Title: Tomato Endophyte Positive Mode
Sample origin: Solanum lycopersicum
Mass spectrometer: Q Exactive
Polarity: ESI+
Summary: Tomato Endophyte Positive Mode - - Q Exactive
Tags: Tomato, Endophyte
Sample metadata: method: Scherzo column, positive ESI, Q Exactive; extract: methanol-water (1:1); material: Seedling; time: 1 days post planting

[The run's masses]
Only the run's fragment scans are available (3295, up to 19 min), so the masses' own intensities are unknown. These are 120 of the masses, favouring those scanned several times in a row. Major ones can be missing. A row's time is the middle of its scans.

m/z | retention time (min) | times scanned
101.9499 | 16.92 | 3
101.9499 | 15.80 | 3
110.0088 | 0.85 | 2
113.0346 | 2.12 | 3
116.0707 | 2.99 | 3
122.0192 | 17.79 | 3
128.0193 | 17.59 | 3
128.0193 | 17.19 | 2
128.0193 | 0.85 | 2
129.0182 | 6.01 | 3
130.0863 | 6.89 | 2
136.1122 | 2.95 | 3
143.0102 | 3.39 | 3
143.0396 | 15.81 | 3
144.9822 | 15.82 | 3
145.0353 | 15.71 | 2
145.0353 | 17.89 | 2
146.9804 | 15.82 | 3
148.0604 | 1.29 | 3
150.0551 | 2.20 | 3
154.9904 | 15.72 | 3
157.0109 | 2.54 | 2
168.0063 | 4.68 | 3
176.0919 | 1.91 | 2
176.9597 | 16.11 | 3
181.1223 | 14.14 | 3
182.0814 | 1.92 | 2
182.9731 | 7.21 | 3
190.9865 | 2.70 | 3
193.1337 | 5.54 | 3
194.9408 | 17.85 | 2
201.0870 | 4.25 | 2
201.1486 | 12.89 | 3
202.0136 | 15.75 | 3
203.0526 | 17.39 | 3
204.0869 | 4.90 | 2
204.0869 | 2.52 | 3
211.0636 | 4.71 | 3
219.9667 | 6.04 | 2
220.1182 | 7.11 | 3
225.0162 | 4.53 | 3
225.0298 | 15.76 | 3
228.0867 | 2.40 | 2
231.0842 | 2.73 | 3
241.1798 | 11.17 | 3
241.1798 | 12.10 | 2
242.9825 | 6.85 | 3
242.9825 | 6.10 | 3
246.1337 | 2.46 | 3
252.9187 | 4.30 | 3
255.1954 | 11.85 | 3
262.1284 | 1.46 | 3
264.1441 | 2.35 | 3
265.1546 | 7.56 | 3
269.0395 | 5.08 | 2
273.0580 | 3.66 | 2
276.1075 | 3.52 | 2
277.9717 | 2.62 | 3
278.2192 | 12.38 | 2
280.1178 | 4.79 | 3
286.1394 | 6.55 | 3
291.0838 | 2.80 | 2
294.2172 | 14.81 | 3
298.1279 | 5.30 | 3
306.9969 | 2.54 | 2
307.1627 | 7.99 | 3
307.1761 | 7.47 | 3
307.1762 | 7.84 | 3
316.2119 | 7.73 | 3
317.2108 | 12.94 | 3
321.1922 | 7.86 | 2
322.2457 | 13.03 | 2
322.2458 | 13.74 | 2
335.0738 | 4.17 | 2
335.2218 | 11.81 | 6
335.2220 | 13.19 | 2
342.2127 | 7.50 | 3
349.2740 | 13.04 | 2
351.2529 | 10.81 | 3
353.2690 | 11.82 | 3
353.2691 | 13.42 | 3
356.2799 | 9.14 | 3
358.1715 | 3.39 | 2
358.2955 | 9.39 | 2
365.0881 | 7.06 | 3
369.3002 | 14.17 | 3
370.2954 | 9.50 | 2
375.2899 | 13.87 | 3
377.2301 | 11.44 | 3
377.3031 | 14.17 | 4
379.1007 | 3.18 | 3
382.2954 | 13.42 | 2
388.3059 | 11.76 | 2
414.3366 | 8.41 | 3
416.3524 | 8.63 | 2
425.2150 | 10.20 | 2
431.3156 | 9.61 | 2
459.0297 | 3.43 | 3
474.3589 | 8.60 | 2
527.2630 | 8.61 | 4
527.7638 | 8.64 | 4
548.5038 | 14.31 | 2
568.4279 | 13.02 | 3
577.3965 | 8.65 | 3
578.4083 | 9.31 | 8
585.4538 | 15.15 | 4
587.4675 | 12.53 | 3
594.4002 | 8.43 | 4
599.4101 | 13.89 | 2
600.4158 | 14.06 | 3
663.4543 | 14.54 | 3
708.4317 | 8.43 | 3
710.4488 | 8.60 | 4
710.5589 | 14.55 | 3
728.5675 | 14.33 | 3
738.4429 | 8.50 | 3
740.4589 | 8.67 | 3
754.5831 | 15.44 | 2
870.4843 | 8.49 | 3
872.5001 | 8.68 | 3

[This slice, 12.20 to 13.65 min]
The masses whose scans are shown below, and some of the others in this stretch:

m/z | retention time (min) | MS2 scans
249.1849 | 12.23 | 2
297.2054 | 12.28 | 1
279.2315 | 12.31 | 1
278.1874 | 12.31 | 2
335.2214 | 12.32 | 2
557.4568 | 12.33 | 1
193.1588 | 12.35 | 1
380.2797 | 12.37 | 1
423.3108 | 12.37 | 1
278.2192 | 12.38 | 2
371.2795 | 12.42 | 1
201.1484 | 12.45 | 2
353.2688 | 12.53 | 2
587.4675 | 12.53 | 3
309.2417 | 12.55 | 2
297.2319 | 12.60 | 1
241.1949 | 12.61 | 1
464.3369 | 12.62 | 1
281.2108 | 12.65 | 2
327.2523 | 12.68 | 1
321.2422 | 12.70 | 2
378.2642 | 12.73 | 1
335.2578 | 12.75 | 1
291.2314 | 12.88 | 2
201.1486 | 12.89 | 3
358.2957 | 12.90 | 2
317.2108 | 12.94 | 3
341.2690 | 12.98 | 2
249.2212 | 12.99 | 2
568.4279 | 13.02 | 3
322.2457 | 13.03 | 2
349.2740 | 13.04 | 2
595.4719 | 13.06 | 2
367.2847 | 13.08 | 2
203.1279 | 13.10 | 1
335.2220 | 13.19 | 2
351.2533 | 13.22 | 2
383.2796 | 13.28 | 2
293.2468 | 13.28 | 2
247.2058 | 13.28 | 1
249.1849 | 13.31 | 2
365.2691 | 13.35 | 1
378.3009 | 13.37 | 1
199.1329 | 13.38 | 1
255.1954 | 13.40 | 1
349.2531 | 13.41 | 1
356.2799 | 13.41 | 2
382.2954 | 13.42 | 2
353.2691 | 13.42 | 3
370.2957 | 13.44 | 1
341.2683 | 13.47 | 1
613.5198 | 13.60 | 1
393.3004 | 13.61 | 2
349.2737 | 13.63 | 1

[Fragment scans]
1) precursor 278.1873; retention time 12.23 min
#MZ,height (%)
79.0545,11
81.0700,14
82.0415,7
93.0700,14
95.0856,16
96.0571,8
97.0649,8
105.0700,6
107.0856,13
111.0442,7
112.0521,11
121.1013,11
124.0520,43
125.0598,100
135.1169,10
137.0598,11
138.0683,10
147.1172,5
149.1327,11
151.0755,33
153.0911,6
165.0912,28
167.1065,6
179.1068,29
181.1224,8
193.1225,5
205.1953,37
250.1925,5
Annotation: Fragments with one fitting formula: 149.1327 C11H17+, 147.1172 C11H15+, 135.1169 C10H15+, 125.0598 C7H9O2+, 121.1013 C9H13+, 111.0442 C6H7O2+, 107.0856 C8H11+, 105.0700 C8H9+, 97.0649 C6H9O+, 95.0856 C7H11+, 93.0700 C7H9+, 81.0700 C6H9+, 79.0545 C6H7+.

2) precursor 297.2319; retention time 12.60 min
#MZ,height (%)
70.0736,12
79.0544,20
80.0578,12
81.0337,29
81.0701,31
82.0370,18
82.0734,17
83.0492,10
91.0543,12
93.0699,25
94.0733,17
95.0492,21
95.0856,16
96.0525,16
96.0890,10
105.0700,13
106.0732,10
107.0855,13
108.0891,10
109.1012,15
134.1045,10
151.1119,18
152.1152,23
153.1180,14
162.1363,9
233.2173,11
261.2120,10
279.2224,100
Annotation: Precursor loses H2O to 279.2224, 2 H2O to 261.2120, CH2O2 + H2O to 233.2173. Fragments with one fitting formula: 109.1012 C8H13+, 107.0855 C8H11+, 105.0700 C8H9+, 95.0856 C7H11+, 95.0492 C6H7O+, 93.0699 C7H9+, 91.0543 C7H7+, 83.0492 C5H7O+, 81.0701 C6H9+, 81.0337 C5H5O+, 79.0544 C6H7+.

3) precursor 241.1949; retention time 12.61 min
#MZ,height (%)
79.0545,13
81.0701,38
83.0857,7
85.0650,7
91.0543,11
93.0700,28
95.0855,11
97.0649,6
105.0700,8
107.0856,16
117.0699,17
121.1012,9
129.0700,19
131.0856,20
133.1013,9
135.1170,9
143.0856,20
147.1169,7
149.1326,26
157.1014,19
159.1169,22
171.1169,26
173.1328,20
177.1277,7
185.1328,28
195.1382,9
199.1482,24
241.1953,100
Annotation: The ion is C18H25+. Estimated probability 0.99.
Annotated peaks:
m/z 241.1953 C18H25+ (precursor)
m/z 199.1482 C15H19+ loss of C3H6
m/z 185.1328 C14H17+ loss of C4H8
m/z 173.1328 C13H17+ loss of C5H8
m/z 171.1169 C13H15+ loss of C5H10
m/z 159.1169 C12H15+ loss of C6H10
m/z 157.1014 C12H13+ loss of C6H12
m/z 149.1326 C11H17+ loss of C7H8
m/z 147.1169 C11H15+ loss of C7H10
m/z 143.0856 C11H11+ loss of C7H14
m/z 135.1170 C10H15+
m/z 133.1013 C10H13+
m/z 131.0856 C10H11+
m/z 129.0700 C10H9+
m/z 121.1012 C9H13+
m/z 117.0699 C9H9+
m/z 107.0856 C8H11+
m/z 105.0700 C8H9+
m/z 95.0855 C7H11+
m/z 93.0700 C7H9+
m/z 91.0543 C7H7+
m/z 83.0857 C6H11+
m/z 81.0701 C6H9+
m/z 79.0545 C6H7+

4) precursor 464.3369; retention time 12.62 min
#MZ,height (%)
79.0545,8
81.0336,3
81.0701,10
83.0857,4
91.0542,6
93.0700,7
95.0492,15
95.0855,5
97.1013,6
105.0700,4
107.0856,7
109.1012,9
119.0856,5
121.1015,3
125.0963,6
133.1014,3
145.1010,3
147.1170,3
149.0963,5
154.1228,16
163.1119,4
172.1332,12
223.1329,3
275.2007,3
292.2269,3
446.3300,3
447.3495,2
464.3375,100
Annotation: Ion formula probably C27H46NO5+. Estimated probability 0.74.
Annotated peaks:
m/z 464.3375 C27H46NO5+ (precursor)
m/z 292.2269 C18H30NO2+
m/z 275.2007 C18H27O2+
m/z 223.1329 C13H19O3+
m/z 172.1332 C9H18NO2+
m/z 163.1119 C11H15O+
m/z 154.1228 C9H16NO+
m/z 149.0963 C10H13O+
m/z 147.1170 C11H15+
m/z 145.1010 C11H13+
m/z 133.1014 C10H13+
m/z 125.0963 C8H13O+
m/z 121.1015 C9H13+
m/z 119.0856 C9H11+
m/z 109.1012 C8H13+
m/z 107.0856 C8H11+
m/z 105.0700 C8H9+
m/z 97.1013 C7H13+
m/z 95.0855 C7H11+
m/z 95.0492 C6H7O+
m/z 93.0700 C7H9+
m/z 91.0542 C7H7+
m/z 83.0857 C6H11+
m/z 81.0701 C6H9+
m/z 81.0336 C5H5O+
m/z 79.0545 C6H7+

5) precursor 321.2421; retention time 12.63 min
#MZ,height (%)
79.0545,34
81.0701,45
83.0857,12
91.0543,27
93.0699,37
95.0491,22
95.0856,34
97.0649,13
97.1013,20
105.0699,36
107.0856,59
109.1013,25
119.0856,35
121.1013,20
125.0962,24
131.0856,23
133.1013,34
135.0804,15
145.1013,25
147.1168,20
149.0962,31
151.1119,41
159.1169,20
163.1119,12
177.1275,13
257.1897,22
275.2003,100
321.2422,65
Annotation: The ion is C20H33O3+. Estimated probability 1.00.
Annotated peaks:
m/z 321.2422 C20H33O3+ (precursor)
m/z 275.2003 C18H27O2+ loss of C2H6O
m/z 257.1897 C18H25O+
m/z 177.1275 C12H17O+
m/z 163.1119 C11H15O+
m/z 159.1169 C12H15+
m/z 151.1119 C10H15O+
m/z 149.0962 C10H13O+
m/z 147.1168 C11H15+
m/z 145.1013 C11H13+
m/z 135.0804 C9H11O+
m/z 133.1013 C10H13+
m/z 131.0856 C10H11+
m/z 125.0962 C8H13O+
m/z 121.1013 C9H13+
m/z 119.0856 C9H11+
m/z 109.1013 C8H13+
m/z 107.0856 C8H11+
m/z 105.0699 C8H9+
m/z 97.1013 C7H13+
m/z 97.0649 C6H9O+
m/z 95.0856 C7H11+
m/z 95.0491 C6H7O+
m/z 93.0699 C7H9+
m/z 91.0543 C7H7+
m/z 83.0857 C6H11+
m/z 81.0701 C6H9+
m/z 79.0545 C6H7+

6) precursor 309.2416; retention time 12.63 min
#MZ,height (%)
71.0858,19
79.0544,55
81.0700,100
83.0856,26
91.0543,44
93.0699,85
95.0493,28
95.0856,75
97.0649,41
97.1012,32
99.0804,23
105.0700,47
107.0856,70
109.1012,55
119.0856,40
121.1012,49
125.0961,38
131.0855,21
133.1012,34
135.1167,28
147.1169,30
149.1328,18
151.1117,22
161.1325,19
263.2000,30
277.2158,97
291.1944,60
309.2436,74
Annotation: The ion is C19H33O3+. Estimated probability 1.00. Likely class: Fatty Acyls.
Annotated peaks:
m/z 309.2436 C19H33O3+ (precursor)
m/z 277.2158 C18H29O2+ loss of CH4O
m/z 263.2000 C17H27O2+ loss of C2H6O
m/z 161.1325 C12H17+
m/z 151.1117 C10H15O+
m/z 149.1328 C11H17+
m/z 147.1169 C11H15+
m/z 135.1167 C10H15+
m/z 133.1012 C10H13+
m/z 131.0855 C10H11+
m/z 125.0961 C8H13O+
m/z 121.1012 C9H13+
m/z 119.0856 C9H11+
m/z 109.1012 C8H13+
m/z 107.0856 C8H11+
m/z 105.0700 C8H9+
m/z 99.0804 C6H11O+
m/z 97.1012 C7H13+
m/z 97.0649 C6H9O+
m/z 95.0856 C7H11+
m/z 95.0493 C6H7O+
m/z 93.0699 C7H9+
m/z 91.0543 C7H7+
m/z 83.0856 C6H11+
m/z 81.0700 C6H9+
m/z 79.0544 C6H7+
m/z 71.0858 C5H11+

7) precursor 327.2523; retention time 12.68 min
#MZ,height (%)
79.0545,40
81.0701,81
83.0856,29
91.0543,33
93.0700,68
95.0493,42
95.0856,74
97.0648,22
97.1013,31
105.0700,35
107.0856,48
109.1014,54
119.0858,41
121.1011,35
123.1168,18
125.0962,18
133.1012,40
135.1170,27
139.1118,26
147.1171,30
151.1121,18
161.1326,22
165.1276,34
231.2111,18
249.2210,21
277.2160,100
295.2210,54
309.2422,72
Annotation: C19H35O4+; most likely C19H34O4 as [M+H]+. No structure assigned. Estimated probability 0.92.
Annotated peaks:
m/z 309.2422 C19H33O3+ loss of H2O
m/z 277.2160 C18H29O2+
m/z 249.2210 C17H29O+ loss of C2H6O3
m/z 231.2111 C17H27+
m/z 165.1276 C11H17O+
m/z 161.1326 C12H17+
m/z 151.1121 C10H15O+
m/z 147.1171 C11H15+
m/z 139.1118 C9H15O+
m/z 135.1170 C10H15+
m/z 133.1012 C10H13+
m/z 125.0962 C8H13O+
m/z 123.1168 C9H15+
m/z 121.1011 C9H13+
m/z 119.0858 C9H11+
m/z 109.1014 C8H13+
m/z 107.0856 C8H11+
m/z 105.0700 C8H9+
m/z 97.1013 C7H13+
m/z 97.0648 C6H9O+
m/z 95.0856 C7H11+
m/z 95.0493 C6H7O+
m/z 93.0700 C7H9+
m/z 91.0543 C7H7+
m/z 83.0856 C6H11+
m/z 81.0701 C6H9+
m/z 79.0545 C6H7+

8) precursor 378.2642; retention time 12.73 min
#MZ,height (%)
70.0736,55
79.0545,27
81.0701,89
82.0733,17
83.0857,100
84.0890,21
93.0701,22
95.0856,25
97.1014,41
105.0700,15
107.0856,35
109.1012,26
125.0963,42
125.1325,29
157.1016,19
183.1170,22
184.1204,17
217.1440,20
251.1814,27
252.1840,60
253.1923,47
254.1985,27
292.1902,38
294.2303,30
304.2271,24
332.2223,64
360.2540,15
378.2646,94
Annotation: The ion is C22H36NO4+. Estimated probability 0.91.
Annotated peaks:
m/z 378.2646 C22H36NO4+ (precursor)
m/z 360.2540 C22H34NO3+ loss of H2O
m/z 332.2223 C20H30NO3+ loss of C2H6O
m/z 304.2271 C19H30NO2+ loss of C3H6O2
m/z 292.1902 C17H26NO3+ loss of C5H10O
m/z 217.1440 C11H21O4+
m/z 183.1170 C14H15+
m/z 157.1016 C12H13+
m/z 125.1325 C9H17+
m/z 125.0963 C8H13O+
m/z 109.1012 C8H13+
m/z 107.0856 C8H11+
m/z 105.0700 C8H9+
m/z 97.1014 C7H13+
m/z 95.0856 C7H11+
m/z 93.0701 C7H9+
m/z 83.0857 C6H11+
m/z 81.0701 C6H9+
m/z 79.0545 C6H7+

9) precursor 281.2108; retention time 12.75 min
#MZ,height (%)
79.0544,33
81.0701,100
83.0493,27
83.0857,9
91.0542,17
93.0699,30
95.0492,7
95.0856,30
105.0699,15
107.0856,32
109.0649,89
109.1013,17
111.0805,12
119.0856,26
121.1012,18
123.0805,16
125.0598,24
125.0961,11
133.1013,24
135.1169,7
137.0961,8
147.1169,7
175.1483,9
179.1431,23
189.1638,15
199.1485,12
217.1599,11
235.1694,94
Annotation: C17H29O3+; most likely C17H28O3 as [M+H]+. No structure assigned. Estimated probability 0.89.
Annotated peaks:
m/z 235.1694 C15H23O2+ loss of C2H6O
m/z 217.1599 C15H21O+
m/z 199.1485 C15H19+
m/z 189.1638 C14H21+ loss of C3H8O3
m/z 179.1431 C12H19O+
m/z 175.1483 C13H19+
m/z 147.1169 C11H15+
m/z 137.0961 C9H13O+
m/z 135.1169 C10H15+
m/z 133.1013 C10H13+
m/z 125.0961 C8H13O+
m/z 125.0598 C7H9O2+
m/z 123.0805 C8H11O+
m/z 121.1012 C9H13+
m/z 119.0856 C9H11+
m/z 111.0805 C7H11O+
m/z 109.1013 C8H13+
m/z 109.0649 C7H9O+
m/z 107.0856 C8H11+
m/z 105.0699 C8H9+
m/z 95.0856 C7H11+
m/z 95.0492 C6H7O+
m/z 93.0699 C7H9+
m/z 91.0542 C7H7+
m/z 83.0857 C6H11+
m/z 83.0493 C5H7O+
m/z 81.0701 C6H9+
m/z 79.0544 C6H7+

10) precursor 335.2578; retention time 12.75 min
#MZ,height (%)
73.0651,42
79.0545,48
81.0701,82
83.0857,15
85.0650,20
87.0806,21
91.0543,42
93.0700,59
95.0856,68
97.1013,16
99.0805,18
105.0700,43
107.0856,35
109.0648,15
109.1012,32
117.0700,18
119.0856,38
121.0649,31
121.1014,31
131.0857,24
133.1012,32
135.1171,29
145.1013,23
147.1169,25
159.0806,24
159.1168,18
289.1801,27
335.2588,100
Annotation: The ion is C21H35O3+. Estimated probability 1.00.
Annotated peaks:
m/z 335.2588 C21H35O3+ (precursor)
m/z 159.1168 C12H15+
m/z 159.0806 C11H11O+
m/z 147.1169 C11H15+
m/z 145.1013 C11H13+
m/z 135.1171 C10H15+
m/z 133.1012 C10H13+
m/z 131.0857 C10H11+
m/z 121.1014 C9H13+
m/z 121.0649 C8H9O+
m/z 119.0856 C9H11+
m/z 117.0700 C9H9+
m/z 109.1012 C8H13+
m/z 109.0648 C7H9O+
m/z 107.0856 C8H11+
m/z 105.0700 C8H9+
m/z 99.0805 C6H11O+
m/z 97.1013 C7H13+
m/z 95.0856 C7H11+
m/z 93.0700 C7H9+
m/z 91.0543 C7H7+
m/z 87.0806 C5H11O+
m/z 85.0650 C5H9O+
m/z 83.0857 C6H11+
m/z 81.0701 C6H9+
m/z 79.0545 C6H7+
m/z 73.0651 C4H9O+

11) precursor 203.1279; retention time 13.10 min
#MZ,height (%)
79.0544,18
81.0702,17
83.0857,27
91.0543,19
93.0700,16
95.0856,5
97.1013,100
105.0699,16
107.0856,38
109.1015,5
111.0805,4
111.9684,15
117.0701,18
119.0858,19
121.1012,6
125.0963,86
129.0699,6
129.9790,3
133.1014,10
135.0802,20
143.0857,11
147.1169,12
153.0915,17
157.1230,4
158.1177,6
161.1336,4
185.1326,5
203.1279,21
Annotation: C10H19O4+; most likely C10H18O4 as [M+H]+. No structure assigned. Estimated probability 0.98.
Annotated peaks:
m/z 203.1279 C10H19O4+ (precursor)
m/z 153.0915 C9H13O2+
m/z 135.0802 C9H11O+
m/z 125.0963 C8H13O+ loss of C2H6O3
m/z 121.1012 C9H13+
m/z 119.0858 C9H11+
m/z 117.0701 C9H9+
m/z 111.0805 C7H11O+ loss of C3H8O3
m/z 109.1015 C8H13+ loss of C2H6O4
m/z 107.0856 C8H11+
m/z 105.0699 C8H9+
m/z 97.1013 C7H13+
m/z 95.0856 C7H11+
m/z 93.0700 C7H9+
m/z 91.0543 C7H7+
m/z 83.0857 C6H11+
m/z 81.0702 C6H9+
m/z 79.0544 C6H7+
Possible structures for C10H18O4 [M+H]+ (probability):
COC(=O)CCCCCCCC(=O)O: 0.30
Sebacic acid, O=C(O)CCCCCCCCC(=O)O: 0.15
other: 0.55

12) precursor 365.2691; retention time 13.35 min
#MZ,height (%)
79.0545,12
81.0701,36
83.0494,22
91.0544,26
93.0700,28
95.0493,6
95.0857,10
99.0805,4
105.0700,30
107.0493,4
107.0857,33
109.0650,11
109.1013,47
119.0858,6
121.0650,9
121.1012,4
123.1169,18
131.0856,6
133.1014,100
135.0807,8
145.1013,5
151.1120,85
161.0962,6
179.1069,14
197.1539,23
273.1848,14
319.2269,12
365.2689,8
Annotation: Ion formula probably C22H37O4+. Estimated probability 0.70.
Annotated peaks:
m/z 365.2689 C22H37O4+ (precursor)
m/z 319.2269 C20H31O3+ loss of C2H6O
m/z 197.1539 C12H21O2+
m/z 179.1069 C11H15O2+
m/z 161.0962 C11H13O+
m/z 151.1120 C10H15O+
m/z 145.1013 C11H13+
m/z 135.0807 C9H11O+
m/z 133.1014 C10H13+
m/z 131.0856 C10H11+
m/z 123.1169 C9H15+
m/z 121.0650 C8H9O+
m/z 119.0858 C9H11+
m/z 109.1013 C8H13+
m/z 109.0650 C7H9O+
m/z 107.0857 C8H11+
m/z 107.0493 C7H7O+
m/z 105.0700 C8H9+
m/z 95.0857 C7H11+
m/z 95.0493 C6H7O+
m/z 93.0700 C7H9+
m/z 91.0544 C7H7+
m/z 83.0494 C5H7O+
m/z 81.0701 C6H9+
m/z 79.0545 C6H7+

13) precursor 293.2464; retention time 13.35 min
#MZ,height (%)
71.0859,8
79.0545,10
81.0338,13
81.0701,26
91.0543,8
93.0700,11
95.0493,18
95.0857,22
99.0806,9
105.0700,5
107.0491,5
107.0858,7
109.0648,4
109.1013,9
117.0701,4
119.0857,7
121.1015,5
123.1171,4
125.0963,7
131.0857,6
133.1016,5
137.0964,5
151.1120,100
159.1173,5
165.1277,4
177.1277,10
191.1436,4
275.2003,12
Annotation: The ion is C19H33O2+. Estimated probability 0.91.
Annotated peaks:
m/z 191.1436 C13H19O+
m/z 177.1277 C12H17O+
m/z 165.1277 C11H17O+
m/z 159.1173 C12H15+
m/z 151.1120 C10H15O+
m/z 137.0964 C9H13O+
m/z 133.1016 C10H13+
m/z 131.0857 C10H11+
m/z 125.0963 C8H13O+
m/z 123.1171 C9H15+
m/z 121.1015 C9H13+
m/z 119.0857 C9H11+
m/z 117.0701 C9H9+
m/z 109.1013 C8H13+
m/z 107.0858 C8H11+
m/z 107.0491 C7H7O+
m/z 105.0700 C8H9+
m/z 99.0806 C6H11O+
m/z 95.0857 C7H11+
m/z 95.0493 C6H7O+
m/z 93.0700 C7H9+
m/z 91.0543 C7H7+
m/z 81.0701 C6H9+
m/z 81.0338 C5H5O+
m/z 79.0545 C6H7+
m/z 71.0859 C5H11+

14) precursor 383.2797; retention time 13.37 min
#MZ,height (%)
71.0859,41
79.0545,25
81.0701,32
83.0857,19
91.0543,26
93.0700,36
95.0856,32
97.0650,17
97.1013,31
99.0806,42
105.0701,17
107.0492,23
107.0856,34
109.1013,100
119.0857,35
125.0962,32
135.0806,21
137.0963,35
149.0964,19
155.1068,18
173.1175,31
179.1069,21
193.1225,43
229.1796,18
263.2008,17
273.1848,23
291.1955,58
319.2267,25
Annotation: The ion is C22H39O5+. Estimated probability 0.99.
Annotated peaks:
m/z 319.2267 C20H31O3+
m/z 263.2008 C17H27O2+
m/z 229.1796 C13H25O3+
m/z 193.1225 C12H17O2+
m/z 179.1069 C11H15O2+
m/z 173.1175 C9H17O3+
m/z 155.1068 C9H15O2+
m/z 149.0964 C10H13O+
m/z 137.0963 C9H13O+
m/z 135.0806 C9H11O+
m/z 125.0962 C8H13O+
m/z 119.0857 C9H11+
m/z 109.1013 C8H13+
m/z 107.0856 C8H11+
m/z 107.0492 C7H7O+
m/z 105.0701 C8H9+
m/z 99.0806 C6H11O+
m/z 97.1013 C7H13+
m/z 97.0650 C6H9O+
m/z 95.0856 C7H11+
m/z 93.0700 C7H9+
m/z 91.0543 C7H7+
m/z 83.0857 C6H11+
m/z 81.0701 C6H9+
m/z 79.0545 C6H7+
m/z 71.0859 C5H11+

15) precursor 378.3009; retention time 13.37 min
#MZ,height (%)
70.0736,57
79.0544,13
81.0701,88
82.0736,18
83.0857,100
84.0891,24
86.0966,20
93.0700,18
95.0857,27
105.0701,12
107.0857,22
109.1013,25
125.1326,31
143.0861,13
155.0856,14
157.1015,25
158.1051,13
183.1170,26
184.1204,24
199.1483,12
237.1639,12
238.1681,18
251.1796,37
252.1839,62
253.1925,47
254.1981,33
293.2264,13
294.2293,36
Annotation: Ion formula probably C23H40NO3+. Estimated probability 0.80.
Annotated peaks:
m/z 293.2264 C22H29+
m/z 199.1483 C15H19+
m/z 183.1170 C14H15+
m/z 157.1015 C12H13+
m/z 155.0856 C12H11+
m/z 143.0861 C11H11+
m/z 125.1326 C9H17+
m/z 109.1013 C8H13+
m/z 107.0857 C8H11+
m/z 105.0701 C8H9+
m/z 95.0857 C7H11+
m/z 93.0700 C7H9+
m/z 86.0966 C5H12N+
m/z 83.0857 C6H11+
m/z 81.0701 C6H9+
m/z 79.0544 C6H7+

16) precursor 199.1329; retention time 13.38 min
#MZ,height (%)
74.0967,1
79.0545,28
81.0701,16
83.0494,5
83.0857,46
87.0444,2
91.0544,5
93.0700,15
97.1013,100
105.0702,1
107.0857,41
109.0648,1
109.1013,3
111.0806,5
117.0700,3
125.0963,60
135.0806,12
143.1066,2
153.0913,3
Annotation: The ion is C11H19O3+. Estimated probability 1.00.
Annotated peaks:
m/z 135.0806 C9H11O+
m/z 125.0963 C8H13O+ loss of C3H6O2
m/z 111.0806 C7H11O+ loss of C4H8O2
m/z 107.0857 C8H11+ loss of C3H8O3
m/z 97.1013 C7H13+
m/z 93.0700 C7H9+
m/z 91.0544 C7H7+
m/z 83.0857 C6H11+
m/z 83.0494 C5H7O+
m/z 81.0701 C6H9+
m/z 79.0545 C6H7+
Possible structures for C11H20O4 [M+H-H2O]+ (probability):
azelaic acid monoethyl ester, CCOC(=O)CCCCCCCC(=O)O: 0.16
other: 0.84

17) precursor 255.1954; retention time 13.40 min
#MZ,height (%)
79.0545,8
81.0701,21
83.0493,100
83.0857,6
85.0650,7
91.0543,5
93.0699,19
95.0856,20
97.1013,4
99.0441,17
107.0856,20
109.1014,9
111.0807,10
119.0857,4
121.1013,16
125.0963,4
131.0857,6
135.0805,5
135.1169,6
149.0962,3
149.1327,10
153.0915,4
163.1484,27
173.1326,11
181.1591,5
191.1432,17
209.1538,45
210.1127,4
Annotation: C15H27O3+; most likely C15H26O3 as [M+H]+. No structure assigned. Estimated probability 0.85.
Annotated peaks:
m/z 209.1538 C13H21O2+ loss of C2H6O
m/z 191.1432 C13H19O+
m/z 181.1591 C12H21O+ loss of C3H6O2
m/z 173.1326 C13H17+
m/z 163.1484 C12H19+ loss of C3H8O3
m/z 149.1327 C11H17+
m/z 135.1169 C10H15+
m/z 135.0805 C9H11O+
m/z 131.0857 C10H11+
m/z 125.0963 C8H13O+
m/z 121.1013 C9H13+
m/z 111.0807 C7H11O+
m/z 109.1014 C8H13+
m/z 107.0856 C8H11+
m/z 99.0441 C5H7O2+
m/z 97.1013 C7H13+
m/z 95.0856 C7H11+
m/z 93.0699 C7H9+
m/z 91.0543 C7H7+
m/z 85.0650 C5H9O+
m/z 83.0857 C6H11+
m/z 83.0493 C5H7O+
m/z 81.0701 C6H9+
m/z 79.0545 C6H7+

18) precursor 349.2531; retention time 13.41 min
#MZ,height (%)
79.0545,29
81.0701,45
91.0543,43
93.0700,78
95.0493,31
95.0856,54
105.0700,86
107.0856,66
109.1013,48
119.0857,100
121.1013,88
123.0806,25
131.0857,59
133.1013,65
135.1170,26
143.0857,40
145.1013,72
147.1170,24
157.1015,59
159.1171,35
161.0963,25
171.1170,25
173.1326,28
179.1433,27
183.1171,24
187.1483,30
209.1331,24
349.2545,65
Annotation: The ion is C25H33O+. Estimated probability 0.91.
Annotated peaks:
m/z 349.2545 C25H33O+ (precursor)
m/z 209.1331 C16H17+
m/z 187.1483 C14H19+
m/z 183.1171 C14H15+
m/z 179.1433 C12H19O+
m/z 173.1326 C13H17+
m/z 171.1170 C13H15+
m/z 161.0963 C11H13O+
m/z 159.1171 C12H15+
m/z 157.1015 C12H13+
m/z 147.1170 C11H15+
m/z 145.1013 C11H13+
m/z 143.0857 C11H11+
m/z 135.1170 C10H15+
m/z 133.1013 C10H13+
m/z 131.0857 C10H11+
m/z 123.0806 C8H11O+
m/z 121.1013 C9H13+
m/z 119.0857 C9H11+
m/z 109.1013 C8H13+
m/z 107.0856 C8H11+
m/z 105.0700 C8H9+
m/z 95.0856 C7H11+
m/z 95.0493 C6H7O+
m/z 93.0700 C7H9+
m/z 91.0543 C7H7+
m/z 81.0701 C6H9+
m/z 79.0545 C6H7+
Possible structures (probability):
CC(C=O)=CC=CC=C(C)C=CC=C(C)C=CC1C(C)=CC(O)CC1(C)C as [M+H-H2O]+: 0.09
CC(C=O)=CC=CC=C(C)C=CC=C(C)C=CC1C(C)=CC=CC1(C)C as [M+H]+ (in silico): 0.04
CC(C)=CC=CC(C)=CC=CC(C)=CC=CC=C(C)C=CC=C(C)C=O as [M+H]+ (in silico): 0.03
other: 0.84

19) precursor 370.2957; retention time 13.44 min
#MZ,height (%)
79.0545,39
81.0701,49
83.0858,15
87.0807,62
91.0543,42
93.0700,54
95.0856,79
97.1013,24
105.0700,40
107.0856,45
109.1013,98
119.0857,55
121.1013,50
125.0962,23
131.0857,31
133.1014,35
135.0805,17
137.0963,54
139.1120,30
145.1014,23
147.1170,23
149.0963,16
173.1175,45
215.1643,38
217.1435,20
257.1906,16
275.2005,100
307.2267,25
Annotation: The ion is C21H40NO4+. Estimated probability 0.99.
Annotated peaks:
m/z 307.2267 C19H31O3+
m/z 275.2005 C18H27O2+
m/z 257.1906 C18H25O+
m/z 217.1435 C11H21O4+
m/z 215.1643 C12H23O3+
m/z 173.1175 C9H17O3+
m/z 149.0963 C10H13O+
m/z 147.1170 C11H15+
m/z 145.1014 C11H13+
m/z 139.1120 C9H15O+
m/z 137.0963 C9H13O+
m/z 135.0805 C9H11O+
m/z 133.1014 C10H13+
m/z 131.0857 C10H11+
m/z 125.0962 C8H13O+
m/z 121.1013 C9H13+
m/z 119.0857 C9H11+
m/z 109.1013 C8H13+
m/z 107.0856 C8H11+
m/z 105.0700 C8H9+
m/z 97.1013 C7H13+
m/z 95.0856 C7H11+
m/z 93.0700 C7H9+
m/z 91.0543 C7H7+
m/z 87.0807 C5H11O+
m/z 83.0858 C6H11+
m/z 81.0701 C6H9+
m/z 79.0545 C6H7+

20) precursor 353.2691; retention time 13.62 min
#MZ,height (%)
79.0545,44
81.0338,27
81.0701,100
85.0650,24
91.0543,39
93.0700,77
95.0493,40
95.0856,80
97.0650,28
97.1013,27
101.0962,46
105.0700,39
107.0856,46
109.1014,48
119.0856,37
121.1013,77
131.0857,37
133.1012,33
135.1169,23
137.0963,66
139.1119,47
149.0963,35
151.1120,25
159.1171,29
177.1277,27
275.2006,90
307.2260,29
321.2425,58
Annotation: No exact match. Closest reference: FA 18:2;O3 ([M+H-H2O]+ 311.2217), shifted by +42.0470 (+C3H6). Ion formula C21H37O4+. The scaffold is a hypothesis.
Annotated peaks:
m/z 275.2006 C18H27O2+
m/z 177.1277 C12H17O+
m/z 159.1171 C12H15+
m/z 151.1120 C10H15O+
m/z 149.0963 C10H13O+
m/z 139.1119 C9H15O+
m/z 137.0963 C9H13O+
m/z 135.1169 C10H15+
m/z 133.1012 C10H13+
m/z 131.0857 C10H11+
m/z 121.1013 C9H13+
m/z 119.0856 C9H11+
m/z 109.1014 C8H13+
m/z 107.0856 C8H11+
m/z 105.0700 C8H9+
m/z 97.1013 C7H13+
m/z 97.0650 C6H9O+
m/z 95.0856 C7H11+
m/z 95.0493 C6H7O+
m/z 93.0700 C7H9+
m/z 91.0543 C7H7+
m/z 81.0701 C6H9+
m/z 79.0545 C6H7+

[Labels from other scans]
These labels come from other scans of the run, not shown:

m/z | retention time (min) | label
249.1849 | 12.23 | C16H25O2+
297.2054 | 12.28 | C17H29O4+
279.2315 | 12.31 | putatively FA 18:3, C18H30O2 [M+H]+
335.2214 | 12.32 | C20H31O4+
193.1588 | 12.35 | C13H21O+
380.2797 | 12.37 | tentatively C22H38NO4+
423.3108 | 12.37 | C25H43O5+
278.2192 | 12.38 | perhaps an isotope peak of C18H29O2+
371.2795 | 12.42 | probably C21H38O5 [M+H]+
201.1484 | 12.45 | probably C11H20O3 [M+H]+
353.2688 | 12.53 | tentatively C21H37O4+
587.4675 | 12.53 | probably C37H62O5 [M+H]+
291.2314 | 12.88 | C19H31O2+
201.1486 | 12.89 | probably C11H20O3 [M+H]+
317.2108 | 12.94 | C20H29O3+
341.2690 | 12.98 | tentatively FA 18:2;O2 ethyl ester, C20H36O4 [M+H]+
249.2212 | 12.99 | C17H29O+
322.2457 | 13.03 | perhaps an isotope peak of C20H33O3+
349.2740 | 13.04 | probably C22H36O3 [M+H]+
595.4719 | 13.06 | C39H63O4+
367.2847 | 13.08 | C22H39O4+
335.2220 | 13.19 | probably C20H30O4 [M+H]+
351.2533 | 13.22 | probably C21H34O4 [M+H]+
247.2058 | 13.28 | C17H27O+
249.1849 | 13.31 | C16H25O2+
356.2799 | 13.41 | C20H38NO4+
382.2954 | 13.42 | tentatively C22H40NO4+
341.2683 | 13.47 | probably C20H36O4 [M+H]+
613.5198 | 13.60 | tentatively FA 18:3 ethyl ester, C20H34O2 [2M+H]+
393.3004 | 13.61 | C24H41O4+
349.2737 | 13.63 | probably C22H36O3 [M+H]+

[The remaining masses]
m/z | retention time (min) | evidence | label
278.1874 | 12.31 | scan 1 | unknown
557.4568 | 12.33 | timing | probably [2M+H]+ of the molecule that gives 279.2315 (putatively FA 18:3)
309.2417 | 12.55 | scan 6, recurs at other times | C19H33O3+ (perhaps background, or a peak's tail)
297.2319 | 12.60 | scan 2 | unknown
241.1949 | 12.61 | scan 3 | C18H25+
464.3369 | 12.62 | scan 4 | tentatively C27H46NO5+
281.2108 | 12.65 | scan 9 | probably C17H28O3 [M+H]+
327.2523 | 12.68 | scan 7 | probably C19H34O4 [M+H]+
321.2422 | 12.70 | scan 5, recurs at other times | C20H33O3+ (perhaps background, or a peak's tail)
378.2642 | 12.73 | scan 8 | C22H36NO4+
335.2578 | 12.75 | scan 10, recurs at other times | C21H35O3+ (perhaps background, or a peak's tail)
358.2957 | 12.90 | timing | probably [M+NH4]+ of the molecule that gives 341.2690 (tentatively FA 18:2;O2 ethyl ester)
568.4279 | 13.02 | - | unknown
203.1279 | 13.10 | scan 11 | probably C10H18O4 [M+H]+
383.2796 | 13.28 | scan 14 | C22H39O5+
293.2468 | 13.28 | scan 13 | C19H33O2+
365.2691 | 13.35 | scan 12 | tentatively C22H37O4+
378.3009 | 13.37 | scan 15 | tentatively C23H40NO3+
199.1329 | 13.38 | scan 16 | C11H19O3+
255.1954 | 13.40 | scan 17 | probably C15H26O3 [M+H]+
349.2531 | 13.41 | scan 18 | C25H33O+
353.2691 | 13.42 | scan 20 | C21H37O4+
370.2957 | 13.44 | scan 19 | C21H40NO4+

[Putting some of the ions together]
- At 12.31 min, 2 masses probably come from one molecule, putatively FA 18:3 (C18H30O2): 279.2315 [M+H]+ and 557.4568 [2M+H]+.
- At 12.98 min, 2 masses probably come from one molecule, tentatively FA 18:2;O2 ethyl ester (C20H36O4): 341.2690 [M+H]+ and 358.2957 [M+NH4]+.